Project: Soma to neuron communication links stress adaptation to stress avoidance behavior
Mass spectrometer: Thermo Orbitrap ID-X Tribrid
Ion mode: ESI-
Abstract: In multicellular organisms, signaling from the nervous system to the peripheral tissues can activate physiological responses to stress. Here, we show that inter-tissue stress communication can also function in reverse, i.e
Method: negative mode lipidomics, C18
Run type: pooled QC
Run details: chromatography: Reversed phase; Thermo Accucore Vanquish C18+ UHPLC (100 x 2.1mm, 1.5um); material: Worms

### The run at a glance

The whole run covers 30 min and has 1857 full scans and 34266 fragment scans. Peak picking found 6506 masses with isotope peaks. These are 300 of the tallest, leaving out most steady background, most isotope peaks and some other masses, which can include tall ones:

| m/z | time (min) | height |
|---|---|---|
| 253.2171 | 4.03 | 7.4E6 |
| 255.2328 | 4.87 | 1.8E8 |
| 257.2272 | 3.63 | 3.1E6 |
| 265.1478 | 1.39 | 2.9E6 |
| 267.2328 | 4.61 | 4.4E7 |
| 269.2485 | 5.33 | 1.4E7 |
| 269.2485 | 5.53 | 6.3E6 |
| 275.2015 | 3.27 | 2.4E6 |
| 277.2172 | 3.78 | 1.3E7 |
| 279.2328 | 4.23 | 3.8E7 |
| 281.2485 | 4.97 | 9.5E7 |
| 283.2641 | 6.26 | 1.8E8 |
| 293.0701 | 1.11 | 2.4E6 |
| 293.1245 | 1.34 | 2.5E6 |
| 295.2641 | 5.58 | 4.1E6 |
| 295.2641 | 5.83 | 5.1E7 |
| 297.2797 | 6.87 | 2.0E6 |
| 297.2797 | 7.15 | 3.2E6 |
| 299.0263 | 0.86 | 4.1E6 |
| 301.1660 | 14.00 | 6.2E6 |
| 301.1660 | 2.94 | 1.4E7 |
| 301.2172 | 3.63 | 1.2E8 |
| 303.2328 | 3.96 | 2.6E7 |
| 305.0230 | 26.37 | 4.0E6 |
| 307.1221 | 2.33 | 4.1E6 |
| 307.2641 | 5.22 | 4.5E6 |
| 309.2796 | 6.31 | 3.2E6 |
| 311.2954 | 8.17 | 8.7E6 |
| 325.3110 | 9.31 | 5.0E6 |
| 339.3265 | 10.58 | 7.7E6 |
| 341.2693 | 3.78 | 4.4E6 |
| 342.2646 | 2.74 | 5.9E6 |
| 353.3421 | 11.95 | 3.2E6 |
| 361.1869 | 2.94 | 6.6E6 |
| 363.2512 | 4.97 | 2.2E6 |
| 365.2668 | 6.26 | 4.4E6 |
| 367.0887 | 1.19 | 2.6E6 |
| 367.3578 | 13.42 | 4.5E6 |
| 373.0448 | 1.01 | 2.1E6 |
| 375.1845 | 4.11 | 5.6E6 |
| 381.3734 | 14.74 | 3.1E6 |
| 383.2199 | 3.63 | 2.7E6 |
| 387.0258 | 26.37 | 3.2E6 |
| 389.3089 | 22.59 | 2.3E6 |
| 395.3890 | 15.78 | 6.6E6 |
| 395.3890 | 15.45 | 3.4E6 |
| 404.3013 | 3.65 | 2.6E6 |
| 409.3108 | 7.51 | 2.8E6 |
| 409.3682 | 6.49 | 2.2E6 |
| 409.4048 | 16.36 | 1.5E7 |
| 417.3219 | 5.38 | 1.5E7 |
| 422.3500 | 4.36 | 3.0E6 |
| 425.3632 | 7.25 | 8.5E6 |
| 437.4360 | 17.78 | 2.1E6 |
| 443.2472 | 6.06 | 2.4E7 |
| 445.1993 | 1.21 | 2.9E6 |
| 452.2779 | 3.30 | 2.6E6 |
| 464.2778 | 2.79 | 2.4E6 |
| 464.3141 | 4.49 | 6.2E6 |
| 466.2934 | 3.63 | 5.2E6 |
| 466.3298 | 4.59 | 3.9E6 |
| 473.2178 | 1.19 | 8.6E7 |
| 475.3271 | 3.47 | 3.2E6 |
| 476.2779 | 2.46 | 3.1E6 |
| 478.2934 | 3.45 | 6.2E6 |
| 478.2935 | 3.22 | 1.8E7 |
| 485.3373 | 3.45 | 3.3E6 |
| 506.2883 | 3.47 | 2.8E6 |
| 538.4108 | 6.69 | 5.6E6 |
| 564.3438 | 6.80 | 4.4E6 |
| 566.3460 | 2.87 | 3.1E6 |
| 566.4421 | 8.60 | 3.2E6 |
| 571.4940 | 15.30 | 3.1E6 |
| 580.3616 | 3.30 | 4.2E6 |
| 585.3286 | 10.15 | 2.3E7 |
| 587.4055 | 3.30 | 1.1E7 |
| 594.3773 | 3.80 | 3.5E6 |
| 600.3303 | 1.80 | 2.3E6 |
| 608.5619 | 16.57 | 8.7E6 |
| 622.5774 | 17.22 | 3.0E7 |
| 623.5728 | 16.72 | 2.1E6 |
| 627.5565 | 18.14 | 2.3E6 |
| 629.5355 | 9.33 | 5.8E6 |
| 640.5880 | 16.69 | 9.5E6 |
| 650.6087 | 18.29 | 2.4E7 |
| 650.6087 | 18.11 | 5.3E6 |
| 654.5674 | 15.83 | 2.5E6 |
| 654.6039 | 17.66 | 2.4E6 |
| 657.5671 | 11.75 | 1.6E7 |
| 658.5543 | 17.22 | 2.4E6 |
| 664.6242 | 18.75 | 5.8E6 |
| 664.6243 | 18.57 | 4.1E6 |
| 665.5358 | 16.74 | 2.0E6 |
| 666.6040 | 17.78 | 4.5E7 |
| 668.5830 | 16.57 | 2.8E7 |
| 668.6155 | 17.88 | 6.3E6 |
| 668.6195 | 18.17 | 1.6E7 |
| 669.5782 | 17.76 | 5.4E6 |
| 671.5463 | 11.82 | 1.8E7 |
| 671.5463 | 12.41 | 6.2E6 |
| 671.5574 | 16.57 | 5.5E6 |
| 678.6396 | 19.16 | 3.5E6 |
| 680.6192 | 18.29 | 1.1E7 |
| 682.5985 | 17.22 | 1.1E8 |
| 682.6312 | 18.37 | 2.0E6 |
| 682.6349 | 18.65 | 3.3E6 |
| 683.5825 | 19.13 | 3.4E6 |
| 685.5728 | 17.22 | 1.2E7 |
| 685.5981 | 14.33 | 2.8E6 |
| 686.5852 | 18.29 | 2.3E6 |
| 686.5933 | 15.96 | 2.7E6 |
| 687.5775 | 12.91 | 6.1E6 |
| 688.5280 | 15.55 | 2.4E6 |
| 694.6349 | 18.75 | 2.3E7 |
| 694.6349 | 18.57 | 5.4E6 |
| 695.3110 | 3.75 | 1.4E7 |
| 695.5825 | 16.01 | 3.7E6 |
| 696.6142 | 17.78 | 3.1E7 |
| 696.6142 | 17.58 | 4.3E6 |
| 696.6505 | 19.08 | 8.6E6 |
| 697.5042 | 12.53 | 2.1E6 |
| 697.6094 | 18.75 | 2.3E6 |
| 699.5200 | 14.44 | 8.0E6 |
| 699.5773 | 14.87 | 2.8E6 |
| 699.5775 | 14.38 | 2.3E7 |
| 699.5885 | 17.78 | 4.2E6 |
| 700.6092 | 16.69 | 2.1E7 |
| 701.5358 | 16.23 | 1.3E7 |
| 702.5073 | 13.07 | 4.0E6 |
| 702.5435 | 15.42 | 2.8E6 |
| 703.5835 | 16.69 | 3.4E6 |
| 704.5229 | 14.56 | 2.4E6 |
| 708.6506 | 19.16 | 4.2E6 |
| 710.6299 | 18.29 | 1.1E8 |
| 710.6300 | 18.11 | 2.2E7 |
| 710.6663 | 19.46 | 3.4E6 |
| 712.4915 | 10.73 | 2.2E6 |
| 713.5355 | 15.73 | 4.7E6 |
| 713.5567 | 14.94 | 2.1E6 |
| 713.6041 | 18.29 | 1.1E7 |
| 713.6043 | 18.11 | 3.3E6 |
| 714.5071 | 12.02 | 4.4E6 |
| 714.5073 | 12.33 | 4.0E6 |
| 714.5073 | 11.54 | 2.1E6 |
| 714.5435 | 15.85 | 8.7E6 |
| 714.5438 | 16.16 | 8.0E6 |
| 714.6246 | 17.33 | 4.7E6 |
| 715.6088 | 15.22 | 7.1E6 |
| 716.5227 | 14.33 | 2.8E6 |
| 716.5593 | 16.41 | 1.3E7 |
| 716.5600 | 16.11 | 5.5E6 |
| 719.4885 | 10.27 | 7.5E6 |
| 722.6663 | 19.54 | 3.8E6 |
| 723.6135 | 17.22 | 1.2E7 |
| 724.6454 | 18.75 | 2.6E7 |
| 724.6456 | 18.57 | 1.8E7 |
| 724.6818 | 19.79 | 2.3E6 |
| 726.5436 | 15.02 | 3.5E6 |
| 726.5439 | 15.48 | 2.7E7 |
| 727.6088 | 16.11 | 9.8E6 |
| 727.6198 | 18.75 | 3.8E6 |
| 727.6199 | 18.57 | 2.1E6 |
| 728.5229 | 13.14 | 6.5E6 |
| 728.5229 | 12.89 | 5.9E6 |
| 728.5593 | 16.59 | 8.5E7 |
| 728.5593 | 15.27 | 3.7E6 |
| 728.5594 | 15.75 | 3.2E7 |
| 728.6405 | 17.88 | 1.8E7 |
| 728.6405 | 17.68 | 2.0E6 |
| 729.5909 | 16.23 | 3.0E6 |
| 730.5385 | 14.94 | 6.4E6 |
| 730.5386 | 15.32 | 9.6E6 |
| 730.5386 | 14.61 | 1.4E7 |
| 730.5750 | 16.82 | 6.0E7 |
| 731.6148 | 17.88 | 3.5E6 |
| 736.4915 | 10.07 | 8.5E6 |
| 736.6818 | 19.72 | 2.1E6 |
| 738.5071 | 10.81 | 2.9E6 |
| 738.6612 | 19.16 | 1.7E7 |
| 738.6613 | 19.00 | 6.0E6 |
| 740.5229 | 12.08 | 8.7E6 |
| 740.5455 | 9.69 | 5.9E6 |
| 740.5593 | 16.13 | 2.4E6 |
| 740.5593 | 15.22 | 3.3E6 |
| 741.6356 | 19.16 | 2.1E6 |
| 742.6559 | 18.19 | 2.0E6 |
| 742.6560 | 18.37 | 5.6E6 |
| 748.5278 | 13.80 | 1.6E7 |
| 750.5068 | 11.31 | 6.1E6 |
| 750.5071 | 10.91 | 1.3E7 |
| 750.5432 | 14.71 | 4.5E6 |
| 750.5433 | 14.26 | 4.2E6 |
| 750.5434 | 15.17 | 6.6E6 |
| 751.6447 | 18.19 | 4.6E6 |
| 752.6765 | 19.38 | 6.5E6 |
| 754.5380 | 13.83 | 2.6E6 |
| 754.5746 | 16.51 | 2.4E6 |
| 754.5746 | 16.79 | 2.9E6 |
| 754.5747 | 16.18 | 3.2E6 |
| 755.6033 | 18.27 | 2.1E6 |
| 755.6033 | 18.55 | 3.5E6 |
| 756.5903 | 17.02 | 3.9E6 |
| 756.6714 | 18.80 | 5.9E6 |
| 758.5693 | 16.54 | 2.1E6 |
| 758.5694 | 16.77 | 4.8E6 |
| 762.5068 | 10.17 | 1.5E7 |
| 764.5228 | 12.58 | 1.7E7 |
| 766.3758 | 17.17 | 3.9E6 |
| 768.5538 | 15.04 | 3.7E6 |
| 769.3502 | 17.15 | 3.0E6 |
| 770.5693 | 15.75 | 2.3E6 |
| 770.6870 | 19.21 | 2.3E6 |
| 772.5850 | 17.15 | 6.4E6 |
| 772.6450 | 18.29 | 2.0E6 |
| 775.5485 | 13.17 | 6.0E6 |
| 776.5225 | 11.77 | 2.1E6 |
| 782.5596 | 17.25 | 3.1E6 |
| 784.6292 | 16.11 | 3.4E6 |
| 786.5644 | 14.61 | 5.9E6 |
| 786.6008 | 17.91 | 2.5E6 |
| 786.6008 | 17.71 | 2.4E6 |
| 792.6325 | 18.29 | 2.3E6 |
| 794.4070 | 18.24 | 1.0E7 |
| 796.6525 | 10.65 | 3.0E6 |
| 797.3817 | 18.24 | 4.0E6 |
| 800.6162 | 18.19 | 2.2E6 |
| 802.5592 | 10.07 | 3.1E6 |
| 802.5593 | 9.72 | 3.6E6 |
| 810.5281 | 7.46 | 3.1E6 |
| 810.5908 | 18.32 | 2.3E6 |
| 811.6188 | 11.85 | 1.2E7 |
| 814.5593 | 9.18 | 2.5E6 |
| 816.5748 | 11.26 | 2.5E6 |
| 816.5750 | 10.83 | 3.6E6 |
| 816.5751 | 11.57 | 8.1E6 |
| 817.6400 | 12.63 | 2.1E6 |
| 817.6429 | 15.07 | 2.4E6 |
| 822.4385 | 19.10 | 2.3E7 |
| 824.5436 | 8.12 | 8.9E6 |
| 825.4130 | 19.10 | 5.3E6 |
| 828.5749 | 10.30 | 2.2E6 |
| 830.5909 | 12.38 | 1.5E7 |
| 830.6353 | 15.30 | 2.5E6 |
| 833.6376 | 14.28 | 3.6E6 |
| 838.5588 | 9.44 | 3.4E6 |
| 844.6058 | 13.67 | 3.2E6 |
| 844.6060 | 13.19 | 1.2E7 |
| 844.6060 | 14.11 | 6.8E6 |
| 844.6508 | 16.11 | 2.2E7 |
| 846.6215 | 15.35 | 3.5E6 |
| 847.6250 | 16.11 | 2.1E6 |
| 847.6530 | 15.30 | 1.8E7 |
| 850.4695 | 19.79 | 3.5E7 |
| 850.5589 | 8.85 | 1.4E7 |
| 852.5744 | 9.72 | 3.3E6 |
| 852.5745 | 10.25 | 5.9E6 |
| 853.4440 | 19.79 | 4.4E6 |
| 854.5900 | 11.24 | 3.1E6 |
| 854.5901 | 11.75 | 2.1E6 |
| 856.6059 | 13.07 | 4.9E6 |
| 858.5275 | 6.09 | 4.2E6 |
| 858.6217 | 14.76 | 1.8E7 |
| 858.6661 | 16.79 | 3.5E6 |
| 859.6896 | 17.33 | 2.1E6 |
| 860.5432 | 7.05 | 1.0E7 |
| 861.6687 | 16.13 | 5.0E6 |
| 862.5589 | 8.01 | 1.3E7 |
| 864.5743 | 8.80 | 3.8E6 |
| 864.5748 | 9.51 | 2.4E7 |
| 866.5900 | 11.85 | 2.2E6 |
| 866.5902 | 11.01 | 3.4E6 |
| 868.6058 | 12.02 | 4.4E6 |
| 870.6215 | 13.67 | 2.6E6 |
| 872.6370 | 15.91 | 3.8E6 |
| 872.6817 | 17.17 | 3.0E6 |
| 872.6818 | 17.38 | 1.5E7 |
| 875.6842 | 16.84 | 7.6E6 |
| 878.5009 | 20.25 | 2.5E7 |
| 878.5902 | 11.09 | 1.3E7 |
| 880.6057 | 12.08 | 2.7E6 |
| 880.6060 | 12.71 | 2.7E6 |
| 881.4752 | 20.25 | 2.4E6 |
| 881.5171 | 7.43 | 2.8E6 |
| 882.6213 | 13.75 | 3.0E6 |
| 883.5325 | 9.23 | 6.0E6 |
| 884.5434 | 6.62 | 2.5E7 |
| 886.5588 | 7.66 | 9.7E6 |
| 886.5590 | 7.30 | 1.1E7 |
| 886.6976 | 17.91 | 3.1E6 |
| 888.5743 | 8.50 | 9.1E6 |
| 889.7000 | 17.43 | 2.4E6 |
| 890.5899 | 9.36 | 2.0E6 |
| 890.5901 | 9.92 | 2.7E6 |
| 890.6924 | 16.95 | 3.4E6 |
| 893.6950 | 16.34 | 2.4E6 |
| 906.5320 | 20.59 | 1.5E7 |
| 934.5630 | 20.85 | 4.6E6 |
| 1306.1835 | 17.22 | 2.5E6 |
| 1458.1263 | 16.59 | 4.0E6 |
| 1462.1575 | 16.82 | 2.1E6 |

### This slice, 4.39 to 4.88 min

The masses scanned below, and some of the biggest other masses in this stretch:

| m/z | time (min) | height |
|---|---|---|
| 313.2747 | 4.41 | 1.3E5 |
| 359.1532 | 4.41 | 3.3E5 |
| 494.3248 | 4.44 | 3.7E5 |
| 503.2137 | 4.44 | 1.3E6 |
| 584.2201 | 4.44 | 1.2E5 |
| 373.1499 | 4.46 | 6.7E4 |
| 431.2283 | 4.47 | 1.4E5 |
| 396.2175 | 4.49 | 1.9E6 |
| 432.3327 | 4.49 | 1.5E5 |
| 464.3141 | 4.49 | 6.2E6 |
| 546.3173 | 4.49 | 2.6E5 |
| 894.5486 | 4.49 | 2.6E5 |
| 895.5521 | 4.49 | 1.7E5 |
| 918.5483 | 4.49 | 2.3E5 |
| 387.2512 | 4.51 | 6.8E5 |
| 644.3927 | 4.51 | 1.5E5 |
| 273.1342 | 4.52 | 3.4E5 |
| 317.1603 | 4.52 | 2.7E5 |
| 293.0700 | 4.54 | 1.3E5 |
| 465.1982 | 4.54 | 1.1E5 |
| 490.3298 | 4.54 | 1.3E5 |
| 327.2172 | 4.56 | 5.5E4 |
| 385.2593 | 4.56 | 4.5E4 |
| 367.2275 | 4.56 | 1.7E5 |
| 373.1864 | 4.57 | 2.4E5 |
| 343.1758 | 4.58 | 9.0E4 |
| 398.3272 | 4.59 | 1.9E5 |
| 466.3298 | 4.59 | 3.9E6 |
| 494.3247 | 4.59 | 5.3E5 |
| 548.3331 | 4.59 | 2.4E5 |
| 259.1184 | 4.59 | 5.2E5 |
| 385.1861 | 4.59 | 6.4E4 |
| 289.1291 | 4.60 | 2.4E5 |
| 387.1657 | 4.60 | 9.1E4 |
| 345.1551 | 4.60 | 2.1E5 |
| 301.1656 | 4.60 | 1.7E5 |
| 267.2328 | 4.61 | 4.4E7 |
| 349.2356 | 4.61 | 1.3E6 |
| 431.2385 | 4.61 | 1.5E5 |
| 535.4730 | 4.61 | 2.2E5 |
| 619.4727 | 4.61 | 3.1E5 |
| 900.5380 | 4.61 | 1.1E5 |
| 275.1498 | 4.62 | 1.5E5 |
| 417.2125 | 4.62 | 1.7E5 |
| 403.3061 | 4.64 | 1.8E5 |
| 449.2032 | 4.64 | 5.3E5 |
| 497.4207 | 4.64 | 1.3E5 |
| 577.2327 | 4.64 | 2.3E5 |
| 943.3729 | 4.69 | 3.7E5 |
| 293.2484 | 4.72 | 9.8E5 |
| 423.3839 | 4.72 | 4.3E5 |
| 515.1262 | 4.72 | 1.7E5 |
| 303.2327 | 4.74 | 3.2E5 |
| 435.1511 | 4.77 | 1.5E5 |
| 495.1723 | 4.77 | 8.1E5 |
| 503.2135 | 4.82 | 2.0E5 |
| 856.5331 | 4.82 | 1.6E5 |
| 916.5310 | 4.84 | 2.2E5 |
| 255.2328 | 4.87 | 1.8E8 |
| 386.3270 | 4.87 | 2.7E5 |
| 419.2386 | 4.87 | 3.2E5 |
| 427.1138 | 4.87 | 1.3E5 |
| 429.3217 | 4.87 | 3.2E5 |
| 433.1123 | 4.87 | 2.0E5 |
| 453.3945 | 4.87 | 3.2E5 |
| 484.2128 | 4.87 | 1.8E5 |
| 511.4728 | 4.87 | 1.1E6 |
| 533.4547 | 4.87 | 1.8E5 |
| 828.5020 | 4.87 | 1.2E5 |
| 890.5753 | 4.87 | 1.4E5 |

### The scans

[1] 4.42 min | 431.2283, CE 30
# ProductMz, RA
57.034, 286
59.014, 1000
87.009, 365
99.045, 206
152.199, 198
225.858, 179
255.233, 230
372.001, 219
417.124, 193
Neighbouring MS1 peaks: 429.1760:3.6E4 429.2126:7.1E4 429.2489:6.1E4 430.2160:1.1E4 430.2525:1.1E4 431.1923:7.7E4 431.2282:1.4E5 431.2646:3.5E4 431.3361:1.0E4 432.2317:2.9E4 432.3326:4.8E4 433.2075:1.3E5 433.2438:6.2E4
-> Ion formula C21H35O9-; adduct and structure open. Confidence 0.98.
Peak formulas, by exact mass:
m/z 255.233 C16H31O2-
m/z 99.045 C5H7O2-
m/z 87.009 C3H3O3-
m/z 59.014 C2H3O2-
m/z 57.034 C3H5O-

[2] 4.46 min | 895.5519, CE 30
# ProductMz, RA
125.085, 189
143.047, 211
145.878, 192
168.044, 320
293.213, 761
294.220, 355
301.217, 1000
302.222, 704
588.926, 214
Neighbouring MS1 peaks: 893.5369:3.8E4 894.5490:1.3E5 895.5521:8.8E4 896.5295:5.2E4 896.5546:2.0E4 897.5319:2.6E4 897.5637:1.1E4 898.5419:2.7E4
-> [M+CH3COO]- of C46H78NO10P; a weak lead is CCCCCC=CCC=CCC=CC=CC(O)CCCC(=O)OC(COC(=O)CCCCCCCCc1oc(CCC)c(C)c1C)COP(=O)([O-])OCC[N+](C)(C)C or something close to it. Confidence 0.52. Class: Glycerophospholipids. The selected precursor is its M+1 isotope peak.

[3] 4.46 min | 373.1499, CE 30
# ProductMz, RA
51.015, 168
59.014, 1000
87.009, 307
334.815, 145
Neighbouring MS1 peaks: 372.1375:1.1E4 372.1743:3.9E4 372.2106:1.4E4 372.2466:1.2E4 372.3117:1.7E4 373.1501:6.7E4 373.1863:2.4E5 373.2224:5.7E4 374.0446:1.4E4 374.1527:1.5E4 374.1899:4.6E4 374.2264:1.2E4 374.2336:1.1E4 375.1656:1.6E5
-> Ion formula C17H25O9-; adduct and structure open. Confidence 0.91.
Peak formulas, by exact mass:
m/z 87.009 C3H3O3-
m/z 59.014 C2H3O2-

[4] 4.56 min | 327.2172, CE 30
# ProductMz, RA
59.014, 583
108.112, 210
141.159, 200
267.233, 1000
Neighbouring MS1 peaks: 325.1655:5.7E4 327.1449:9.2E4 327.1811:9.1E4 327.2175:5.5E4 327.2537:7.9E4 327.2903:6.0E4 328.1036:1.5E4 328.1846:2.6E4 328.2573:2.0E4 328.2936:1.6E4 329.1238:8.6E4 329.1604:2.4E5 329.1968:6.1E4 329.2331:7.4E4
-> Ion formula C18H31O5-; adduct and structure open. Confidence 0.91.
Peak formulas, by exact mass:
m/z 59.014 C2H3O2-

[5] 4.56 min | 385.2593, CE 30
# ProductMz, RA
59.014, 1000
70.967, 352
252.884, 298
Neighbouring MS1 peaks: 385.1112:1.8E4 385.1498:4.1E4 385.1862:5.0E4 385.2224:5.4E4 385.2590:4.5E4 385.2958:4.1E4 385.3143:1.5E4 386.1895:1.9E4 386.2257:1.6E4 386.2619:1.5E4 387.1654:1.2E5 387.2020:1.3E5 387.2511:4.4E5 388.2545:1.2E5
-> Tentative composition C21H37O6-. Confidence 0.73. The spectrum may be mixed.
Peak formulas, by exact mass:
m/z 59.014 C2H3O2-

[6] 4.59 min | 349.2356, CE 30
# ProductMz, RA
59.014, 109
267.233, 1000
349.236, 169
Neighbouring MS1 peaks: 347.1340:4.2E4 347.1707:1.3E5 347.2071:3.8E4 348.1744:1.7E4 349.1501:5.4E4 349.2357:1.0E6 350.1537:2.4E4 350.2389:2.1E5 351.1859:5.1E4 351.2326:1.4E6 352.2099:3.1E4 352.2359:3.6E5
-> Ion formula C19H34NaO4-; adduct and structure open. This ion alone may not settle the call. Confidence 0.93.
Peak formulas, by exact mass:
m/z 349.236 C19H34NaO4- (precursor)
m/z 267.233 C17H31O2- (loss of C2H3NaO2)
m/z 59.014 C2H3O2-

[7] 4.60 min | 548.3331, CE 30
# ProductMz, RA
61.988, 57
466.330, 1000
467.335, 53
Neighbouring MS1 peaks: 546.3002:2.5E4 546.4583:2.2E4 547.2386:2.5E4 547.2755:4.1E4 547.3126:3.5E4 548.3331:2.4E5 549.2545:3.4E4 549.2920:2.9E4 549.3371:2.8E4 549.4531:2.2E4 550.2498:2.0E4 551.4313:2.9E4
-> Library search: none. Candidate ion formulas, none certain: C29H46N3O7- 0.56. The first would be C29H47N3O7 as [M-H]-.

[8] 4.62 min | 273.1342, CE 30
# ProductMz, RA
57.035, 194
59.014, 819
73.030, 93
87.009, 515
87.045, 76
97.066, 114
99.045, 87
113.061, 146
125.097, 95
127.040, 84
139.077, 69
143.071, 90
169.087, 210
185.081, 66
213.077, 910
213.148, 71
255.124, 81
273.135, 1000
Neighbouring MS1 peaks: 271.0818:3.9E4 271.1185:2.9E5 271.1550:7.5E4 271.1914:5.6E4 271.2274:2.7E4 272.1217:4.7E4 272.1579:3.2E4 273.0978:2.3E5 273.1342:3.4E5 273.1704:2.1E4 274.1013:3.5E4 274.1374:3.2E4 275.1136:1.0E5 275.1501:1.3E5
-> Ion formula C13H21O6-; adduct and structure open. Confidence 1.00.
Peak formulas, by exact mass:
m/z 273.135 C13H21O6- (precursor)
m/z 255.124 C13H19O5- (loss of H2O)
m/z 213.077 C10H13O5- (loss of C3H8O)
m/z 185.081 C9H13O4- (loss of C4H8O2)
m/z 169.087 C9H13O3-
m/z 143.071 C7H11O3-
m/z 139.077 C8H11O2-
m/z 127.040 C6H7O3-
m/z 125.097 C8H13O-
m/z 113.061 C6H9O2-
m/z 99.045 C5H7O2-
m/z 97.066 C6H9O-
m/z 87.045 C4H7O2-
m/z 87.009 C3H3O3-
m/z 73.030 C3H5O2-
m/z 59.014 C2H3O2-
m/z 57.035 C3H5O-

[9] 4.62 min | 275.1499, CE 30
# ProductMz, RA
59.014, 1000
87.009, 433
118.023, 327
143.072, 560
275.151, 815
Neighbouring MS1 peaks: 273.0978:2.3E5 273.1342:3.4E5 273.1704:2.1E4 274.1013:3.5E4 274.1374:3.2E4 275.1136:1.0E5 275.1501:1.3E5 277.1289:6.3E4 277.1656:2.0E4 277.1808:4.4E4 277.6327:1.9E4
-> Ion formula C13H23O6-; adduct and structure open. Confidence 0.94.
Peak formulas, by exact mass:
m/z 275.151 C13H23O6- (precursor)
m/z 143.072 C7H11O3-
m/z 87.009 C3H3O3-
m/z 59.014 C2H3O2-

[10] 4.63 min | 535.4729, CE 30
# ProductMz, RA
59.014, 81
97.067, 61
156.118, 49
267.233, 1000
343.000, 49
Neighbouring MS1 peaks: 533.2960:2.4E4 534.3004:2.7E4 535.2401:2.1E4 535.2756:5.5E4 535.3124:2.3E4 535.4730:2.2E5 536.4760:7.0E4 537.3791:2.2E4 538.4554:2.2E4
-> Ion formula C34H63O4-; adduct and structure open. Confidence 0.98. Class: Fatty Acyls.
Peak formulas, by exact mass:
m/z 267.233 C17H31O2-
m/z 59.014 C2H3O2-

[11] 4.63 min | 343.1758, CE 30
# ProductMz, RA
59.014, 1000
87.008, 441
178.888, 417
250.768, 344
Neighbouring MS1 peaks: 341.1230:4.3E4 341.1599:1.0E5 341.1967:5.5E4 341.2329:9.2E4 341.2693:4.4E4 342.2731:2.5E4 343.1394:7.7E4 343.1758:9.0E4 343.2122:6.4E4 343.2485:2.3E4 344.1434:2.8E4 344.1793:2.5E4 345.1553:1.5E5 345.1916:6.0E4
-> Ion formula C17H27O7-; adduct and structure open. Confidence 0.95.
Peak formulas, by exact mass:
m/z 87.008 C3H3O3-
m/z 59.014 C2H3O2-

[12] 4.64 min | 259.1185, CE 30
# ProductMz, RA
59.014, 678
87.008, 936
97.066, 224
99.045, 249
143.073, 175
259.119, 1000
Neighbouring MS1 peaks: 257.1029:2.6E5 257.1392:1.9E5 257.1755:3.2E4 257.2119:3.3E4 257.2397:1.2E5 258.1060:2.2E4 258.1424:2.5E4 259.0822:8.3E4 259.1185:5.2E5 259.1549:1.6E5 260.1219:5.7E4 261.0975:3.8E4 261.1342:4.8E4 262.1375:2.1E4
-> Ion formula C12H19O6-; adduct and structure open. Confidence 1.00.
Peak formulas, by exact mass:
m/z 259.119 C12H19O6- (precursor)
m/z 99.045 C5H7O2-
m/z 97.066 C6H9O-
m/z 87.008 C3H3O3-
m/z 59.014 C2H3O2-

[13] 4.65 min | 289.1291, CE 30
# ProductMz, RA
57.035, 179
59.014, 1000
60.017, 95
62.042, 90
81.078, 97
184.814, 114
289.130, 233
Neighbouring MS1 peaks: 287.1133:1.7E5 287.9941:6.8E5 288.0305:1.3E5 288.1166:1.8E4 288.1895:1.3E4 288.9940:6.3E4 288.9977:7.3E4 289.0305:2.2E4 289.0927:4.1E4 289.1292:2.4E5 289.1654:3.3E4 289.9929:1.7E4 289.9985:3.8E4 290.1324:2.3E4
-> Tentative composition C13H21O7-. This scan alone may not settle the call. Confidence 0.88.
Peak formulas, by exact mass:
m/z 289.130 C13H21O7- (precursor)
m/z 59.014 C2H3O2-
m/z 57.035 C3H5O-

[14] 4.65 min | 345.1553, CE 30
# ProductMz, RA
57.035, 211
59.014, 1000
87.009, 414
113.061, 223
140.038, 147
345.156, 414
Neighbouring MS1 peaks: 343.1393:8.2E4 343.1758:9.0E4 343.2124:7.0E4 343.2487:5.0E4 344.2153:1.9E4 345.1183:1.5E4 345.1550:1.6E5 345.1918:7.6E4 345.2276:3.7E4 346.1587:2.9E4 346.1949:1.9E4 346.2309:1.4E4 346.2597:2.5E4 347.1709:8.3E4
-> Ion formula C16H25O8-; adduct and structure open. Confidence 0.97.
Peak formulas, by exact mass:
m/z 345.156 C16H25O8- (precursor)
m/z 113.061 C6H9O2-
m/z 87.009 C3H3O3-
m/z 59.014 C2H3O2-
m/z 57.035 C3H5O-

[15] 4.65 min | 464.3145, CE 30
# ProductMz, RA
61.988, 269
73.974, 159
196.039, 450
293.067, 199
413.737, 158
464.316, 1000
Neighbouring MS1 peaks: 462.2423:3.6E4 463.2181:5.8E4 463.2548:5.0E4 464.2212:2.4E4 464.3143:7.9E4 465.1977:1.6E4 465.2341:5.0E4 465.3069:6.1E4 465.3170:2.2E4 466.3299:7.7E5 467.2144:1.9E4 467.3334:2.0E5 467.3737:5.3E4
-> Tentative composition C23H47NO6P-. This scan alone may not settle the call.

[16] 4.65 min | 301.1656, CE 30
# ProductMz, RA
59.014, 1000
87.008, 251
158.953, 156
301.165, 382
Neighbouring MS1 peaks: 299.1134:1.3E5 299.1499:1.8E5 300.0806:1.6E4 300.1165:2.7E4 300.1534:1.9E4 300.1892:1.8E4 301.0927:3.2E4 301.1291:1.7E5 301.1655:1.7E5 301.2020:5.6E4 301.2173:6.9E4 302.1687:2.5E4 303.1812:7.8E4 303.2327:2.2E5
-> Tentative composition C15H25O6-. Confidence 0.90. The spectrum may be mixed.
Peak formulas, by exact mass:
m/z 301.165 C15H25O6- (precursor)
m/z 87.008 C3H3O3-
m/z 59.014 C2H3O2-

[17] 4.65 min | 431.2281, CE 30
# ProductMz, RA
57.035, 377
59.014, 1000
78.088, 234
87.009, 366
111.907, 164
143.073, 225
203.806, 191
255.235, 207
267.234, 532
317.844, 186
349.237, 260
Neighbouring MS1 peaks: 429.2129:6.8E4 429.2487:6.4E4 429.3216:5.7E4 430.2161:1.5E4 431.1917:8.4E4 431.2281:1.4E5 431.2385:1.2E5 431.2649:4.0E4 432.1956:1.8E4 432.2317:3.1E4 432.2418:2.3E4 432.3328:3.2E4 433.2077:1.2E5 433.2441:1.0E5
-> Tentative composition C21H35O9-. Confidence 0.74. The spectrum may be mixed.
Peak formulas, by exact mass:
m/z 267.234 C17H31O2-
m/z 87.009 C3H3O3-
m/z 59.014 C2H3O2-
m/z 57.035 C3H5O-

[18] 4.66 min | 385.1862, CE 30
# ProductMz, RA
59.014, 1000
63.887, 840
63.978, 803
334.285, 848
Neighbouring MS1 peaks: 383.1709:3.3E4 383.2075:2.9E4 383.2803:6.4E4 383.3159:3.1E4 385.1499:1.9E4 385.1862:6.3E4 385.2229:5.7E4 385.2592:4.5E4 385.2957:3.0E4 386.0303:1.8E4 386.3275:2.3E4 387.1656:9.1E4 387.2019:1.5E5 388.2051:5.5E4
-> Tentative composition C19H29O8-. This scan alone may not settle the call. Much of the strong signal is not assigned to this ion. The spectrum may be mixed.

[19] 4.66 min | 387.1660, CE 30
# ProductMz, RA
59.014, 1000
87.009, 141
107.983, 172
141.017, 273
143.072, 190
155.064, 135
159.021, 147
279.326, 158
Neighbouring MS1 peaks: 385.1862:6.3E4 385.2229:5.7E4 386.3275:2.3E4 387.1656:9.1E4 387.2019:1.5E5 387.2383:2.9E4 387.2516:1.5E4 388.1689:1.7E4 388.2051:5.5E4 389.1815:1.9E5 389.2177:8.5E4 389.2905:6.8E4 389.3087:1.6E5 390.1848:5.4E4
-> Tentative composition C18H27O9-. This scan alone may not settle the call. Confidence 0.86. The spectrum may be mixed.
Peak formulas, by exact mass:
m/z 143.072 C7H11O3-
m/z 87.009 C3H3O3-
m/z 59.014 C2H3O2-

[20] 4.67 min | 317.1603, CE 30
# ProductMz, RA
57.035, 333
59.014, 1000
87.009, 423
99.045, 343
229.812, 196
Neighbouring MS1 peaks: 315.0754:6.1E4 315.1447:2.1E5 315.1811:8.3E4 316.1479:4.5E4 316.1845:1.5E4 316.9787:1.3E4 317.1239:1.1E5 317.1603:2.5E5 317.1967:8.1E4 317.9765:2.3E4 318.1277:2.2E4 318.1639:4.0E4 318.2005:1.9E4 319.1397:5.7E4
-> Ion formula C15H25O7-; adduct and structure open. Confidence 0.94.
Peak formulas, by exact mass:
m/z 99.045 C5H7O2-
m/z 87.009 C3H3O3-
m/z 59.014 C2H3O2-
m/z 57.035 C3H5O-

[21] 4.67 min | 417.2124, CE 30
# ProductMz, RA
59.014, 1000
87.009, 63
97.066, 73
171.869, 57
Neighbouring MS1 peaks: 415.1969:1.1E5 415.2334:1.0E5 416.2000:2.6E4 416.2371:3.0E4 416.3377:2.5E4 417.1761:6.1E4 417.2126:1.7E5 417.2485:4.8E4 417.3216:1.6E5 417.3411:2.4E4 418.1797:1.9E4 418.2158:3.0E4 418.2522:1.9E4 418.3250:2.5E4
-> Ion formula C20H33O9-; adduct and structure open. Confidence 0.97.
Peak formulas, by exact mass:
m/z 97.066 C6H9O-
m/z 87.009 C3H3O3-
m/z 59.014 C2H3O2-

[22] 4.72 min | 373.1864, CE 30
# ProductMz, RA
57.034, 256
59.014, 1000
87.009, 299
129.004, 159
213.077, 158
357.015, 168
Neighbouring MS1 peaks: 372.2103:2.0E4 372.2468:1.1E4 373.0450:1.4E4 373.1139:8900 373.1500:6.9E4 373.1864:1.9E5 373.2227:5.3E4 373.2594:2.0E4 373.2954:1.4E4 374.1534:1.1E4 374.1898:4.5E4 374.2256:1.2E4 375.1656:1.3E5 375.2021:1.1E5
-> Tentative composition C18H29O8-. Confidence 0.52.
Peak formulas, by exact mass:
m/z 213.077 C10H13O5-
m/z 87.009 C3H3O3-
m/z 59.014 C2H3O2-
m/z 57.034 C3H5O-

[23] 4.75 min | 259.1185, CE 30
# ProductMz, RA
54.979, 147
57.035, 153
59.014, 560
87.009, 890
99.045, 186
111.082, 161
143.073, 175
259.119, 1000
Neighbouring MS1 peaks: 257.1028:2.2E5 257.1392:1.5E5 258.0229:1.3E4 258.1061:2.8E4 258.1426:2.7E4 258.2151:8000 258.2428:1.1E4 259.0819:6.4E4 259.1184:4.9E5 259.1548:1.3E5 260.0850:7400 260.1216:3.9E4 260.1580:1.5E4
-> Ion formula C12H19O6-; adduct and structure open. Confidence 1.00.
Peak formulas, by exact mass:
m/z 259.119 C12H19O6- (precursor)
m/z 111.082 C7H11O-
m/z 99.045 C5H7O2-
m/z 87.009 C3H3O3-
m/z 59.014 C2H3O2-
m/z 57.035 C3H5O-

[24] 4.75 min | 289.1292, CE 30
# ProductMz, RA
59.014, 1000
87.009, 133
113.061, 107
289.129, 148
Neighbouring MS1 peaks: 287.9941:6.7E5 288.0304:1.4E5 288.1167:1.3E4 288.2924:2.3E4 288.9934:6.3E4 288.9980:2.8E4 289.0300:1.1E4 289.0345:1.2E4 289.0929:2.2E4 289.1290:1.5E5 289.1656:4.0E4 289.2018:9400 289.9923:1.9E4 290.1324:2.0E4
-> Ion formula C13H21O7-; adduct and structure open. Confidence 0.98.
Peak formulas, by exact mass:
m/z 289.129 C13H21O7- (precursor)
m/z 113.061 C6H9O2-
m/z 87.009 C3H3O3-
m/z 59.014 C2H3O2-

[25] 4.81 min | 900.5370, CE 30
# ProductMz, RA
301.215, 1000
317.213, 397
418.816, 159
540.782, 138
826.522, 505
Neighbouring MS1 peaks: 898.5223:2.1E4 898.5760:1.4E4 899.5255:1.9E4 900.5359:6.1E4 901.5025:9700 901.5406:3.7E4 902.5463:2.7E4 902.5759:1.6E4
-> Tentative composition C50H79NO11P-. This scan alone may not settle the call.

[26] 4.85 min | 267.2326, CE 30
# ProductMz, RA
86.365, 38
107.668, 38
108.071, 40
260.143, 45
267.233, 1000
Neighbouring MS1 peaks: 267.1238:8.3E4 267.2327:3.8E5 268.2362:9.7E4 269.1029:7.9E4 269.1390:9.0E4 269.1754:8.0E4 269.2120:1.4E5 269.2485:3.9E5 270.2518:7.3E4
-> Ion formula C17H31O2-; adduct and structure open. This scan alone may not settle the call.

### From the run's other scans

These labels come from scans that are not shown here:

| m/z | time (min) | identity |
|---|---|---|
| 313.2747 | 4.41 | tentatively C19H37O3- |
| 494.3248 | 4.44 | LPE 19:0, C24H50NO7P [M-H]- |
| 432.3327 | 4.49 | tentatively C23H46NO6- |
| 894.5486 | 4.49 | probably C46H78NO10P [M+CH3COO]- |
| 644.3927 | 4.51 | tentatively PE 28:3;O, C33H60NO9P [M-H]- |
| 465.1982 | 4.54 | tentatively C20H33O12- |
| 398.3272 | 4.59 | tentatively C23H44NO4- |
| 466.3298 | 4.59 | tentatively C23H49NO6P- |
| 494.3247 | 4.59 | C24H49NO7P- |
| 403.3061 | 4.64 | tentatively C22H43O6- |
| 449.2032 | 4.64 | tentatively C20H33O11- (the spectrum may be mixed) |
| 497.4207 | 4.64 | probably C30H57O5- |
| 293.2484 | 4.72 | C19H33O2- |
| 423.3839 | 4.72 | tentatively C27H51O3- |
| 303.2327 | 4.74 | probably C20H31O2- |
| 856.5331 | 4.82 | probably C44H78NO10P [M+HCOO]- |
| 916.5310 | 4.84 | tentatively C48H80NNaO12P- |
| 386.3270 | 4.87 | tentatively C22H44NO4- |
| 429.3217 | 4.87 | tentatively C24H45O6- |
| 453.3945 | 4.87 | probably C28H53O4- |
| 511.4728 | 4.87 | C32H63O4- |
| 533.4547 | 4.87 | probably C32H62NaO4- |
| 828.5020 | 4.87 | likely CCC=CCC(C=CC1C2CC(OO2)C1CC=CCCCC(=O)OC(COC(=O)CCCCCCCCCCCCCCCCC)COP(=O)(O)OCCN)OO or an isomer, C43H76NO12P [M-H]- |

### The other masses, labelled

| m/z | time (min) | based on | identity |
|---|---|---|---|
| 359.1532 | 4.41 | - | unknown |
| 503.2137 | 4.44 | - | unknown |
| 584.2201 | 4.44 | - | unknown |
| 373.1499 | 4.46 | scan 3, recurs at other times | C17H25O9- (perhaps background, or a peak's tail) |
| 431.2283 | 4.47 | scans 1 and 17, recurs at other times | C21H35O9- (perhaps background, or a peak's tail) |
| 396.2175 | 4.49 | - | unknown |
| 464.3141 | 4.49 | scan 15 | tentatively C23H47NO6P- |
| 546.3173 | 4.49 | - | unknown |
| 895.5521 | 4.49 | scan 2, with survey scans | probably an isotope peak of 894.5486 |
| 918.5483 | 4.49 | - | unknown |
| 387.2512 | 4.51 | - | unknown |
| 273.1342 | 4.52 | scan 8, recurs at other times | C13H21O6- (perhaps background, or a peak's tail) |
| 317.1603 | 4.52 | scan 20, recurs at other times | C15H25O7- (perhaps background, or a peak's tail) |
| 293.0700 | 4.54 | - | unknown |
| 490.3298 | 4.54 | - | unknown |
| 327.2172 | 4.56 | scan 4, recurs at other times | C18H31O5- (perhaps background, or a peak's tail) |
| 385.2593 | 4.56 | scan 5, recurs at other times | tentatively C21H37O6- (the spectrum may be mixed) (perhaps background, or a peak's tail) |
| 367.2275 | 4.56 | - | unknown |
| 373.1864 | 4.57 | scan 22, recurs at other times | tentatively C18H29O8- (perhaps background, or a peak's tail) |
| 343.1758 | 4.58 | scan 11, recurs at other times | C17H27O7- (perhaps background, or a peak's tail) |
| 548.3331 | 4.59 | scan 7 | unknown |
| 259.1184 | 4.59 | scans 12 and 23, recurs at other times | C12H19O6- (perhaps background, or a peak's tail) |
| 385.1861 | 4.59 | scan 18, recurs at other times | tentatively C19H29O8- (the spectrum may be mixed) (perhaps background, or a peak's tail) |
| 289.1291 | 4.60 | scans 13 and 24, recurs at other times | tentatively C13H21O7- (perhaps background, or a peak's tail) |
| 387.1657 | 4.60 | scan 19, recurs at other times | tentatively C18H27O9- (the spectrum may be mixed) (perhaps background, or a peak's tail) |
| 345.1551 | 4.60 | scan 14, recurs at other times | C16H25O8- (perhaps background, or a peak's tail) |
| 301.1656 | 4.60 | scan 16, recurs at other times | tentatively C15H25O6- (the spectrum may be mixed) (perhaps background, or a peak's tail) |
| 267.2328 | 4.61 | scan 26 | probably C17H31O2-, which with 349.2356 and 535.4730 fits [M-H]- of C17H32O2 |
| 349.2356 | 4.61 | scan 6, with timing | probably [M-H+CH3COONa]- of the molecule that gives 267.2328 (C17H32O2) |
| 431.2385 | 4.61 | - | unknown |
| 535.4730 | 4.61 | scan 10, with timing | probably [2M-H]- of the molecule that gives 267.2328 (C17H32O2) |
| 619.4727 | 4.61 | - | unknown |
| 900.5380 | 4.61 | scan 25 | tentatively C50H79NO11P- |
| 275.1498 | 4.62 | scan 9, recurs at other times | C13H23O6- (perhaps background, or a peak's tail) |
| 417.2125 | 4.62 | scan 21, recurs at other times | C20H33O9- (perhaps background, or a peak's tail) |
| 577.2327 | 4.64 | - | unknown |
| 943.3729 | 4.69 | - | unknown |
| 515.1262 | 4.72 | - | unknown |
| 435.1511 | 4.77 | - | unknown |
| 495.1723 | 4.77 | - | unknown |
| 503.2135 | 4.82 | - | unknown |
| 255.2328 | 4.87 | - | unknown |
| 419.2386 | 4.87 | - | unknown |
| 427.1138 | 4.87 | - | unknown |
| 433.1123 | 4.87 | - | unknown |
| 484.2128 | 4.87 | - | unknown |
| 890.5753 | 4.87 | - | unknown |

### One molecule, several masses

- At 4.61 min, 3 masses probably come from one molecule, C17H32O2: 267.2328 [M-H]-, 349.2356 [M-H+CH3COONa]- and 535.4730 [2M-H]-.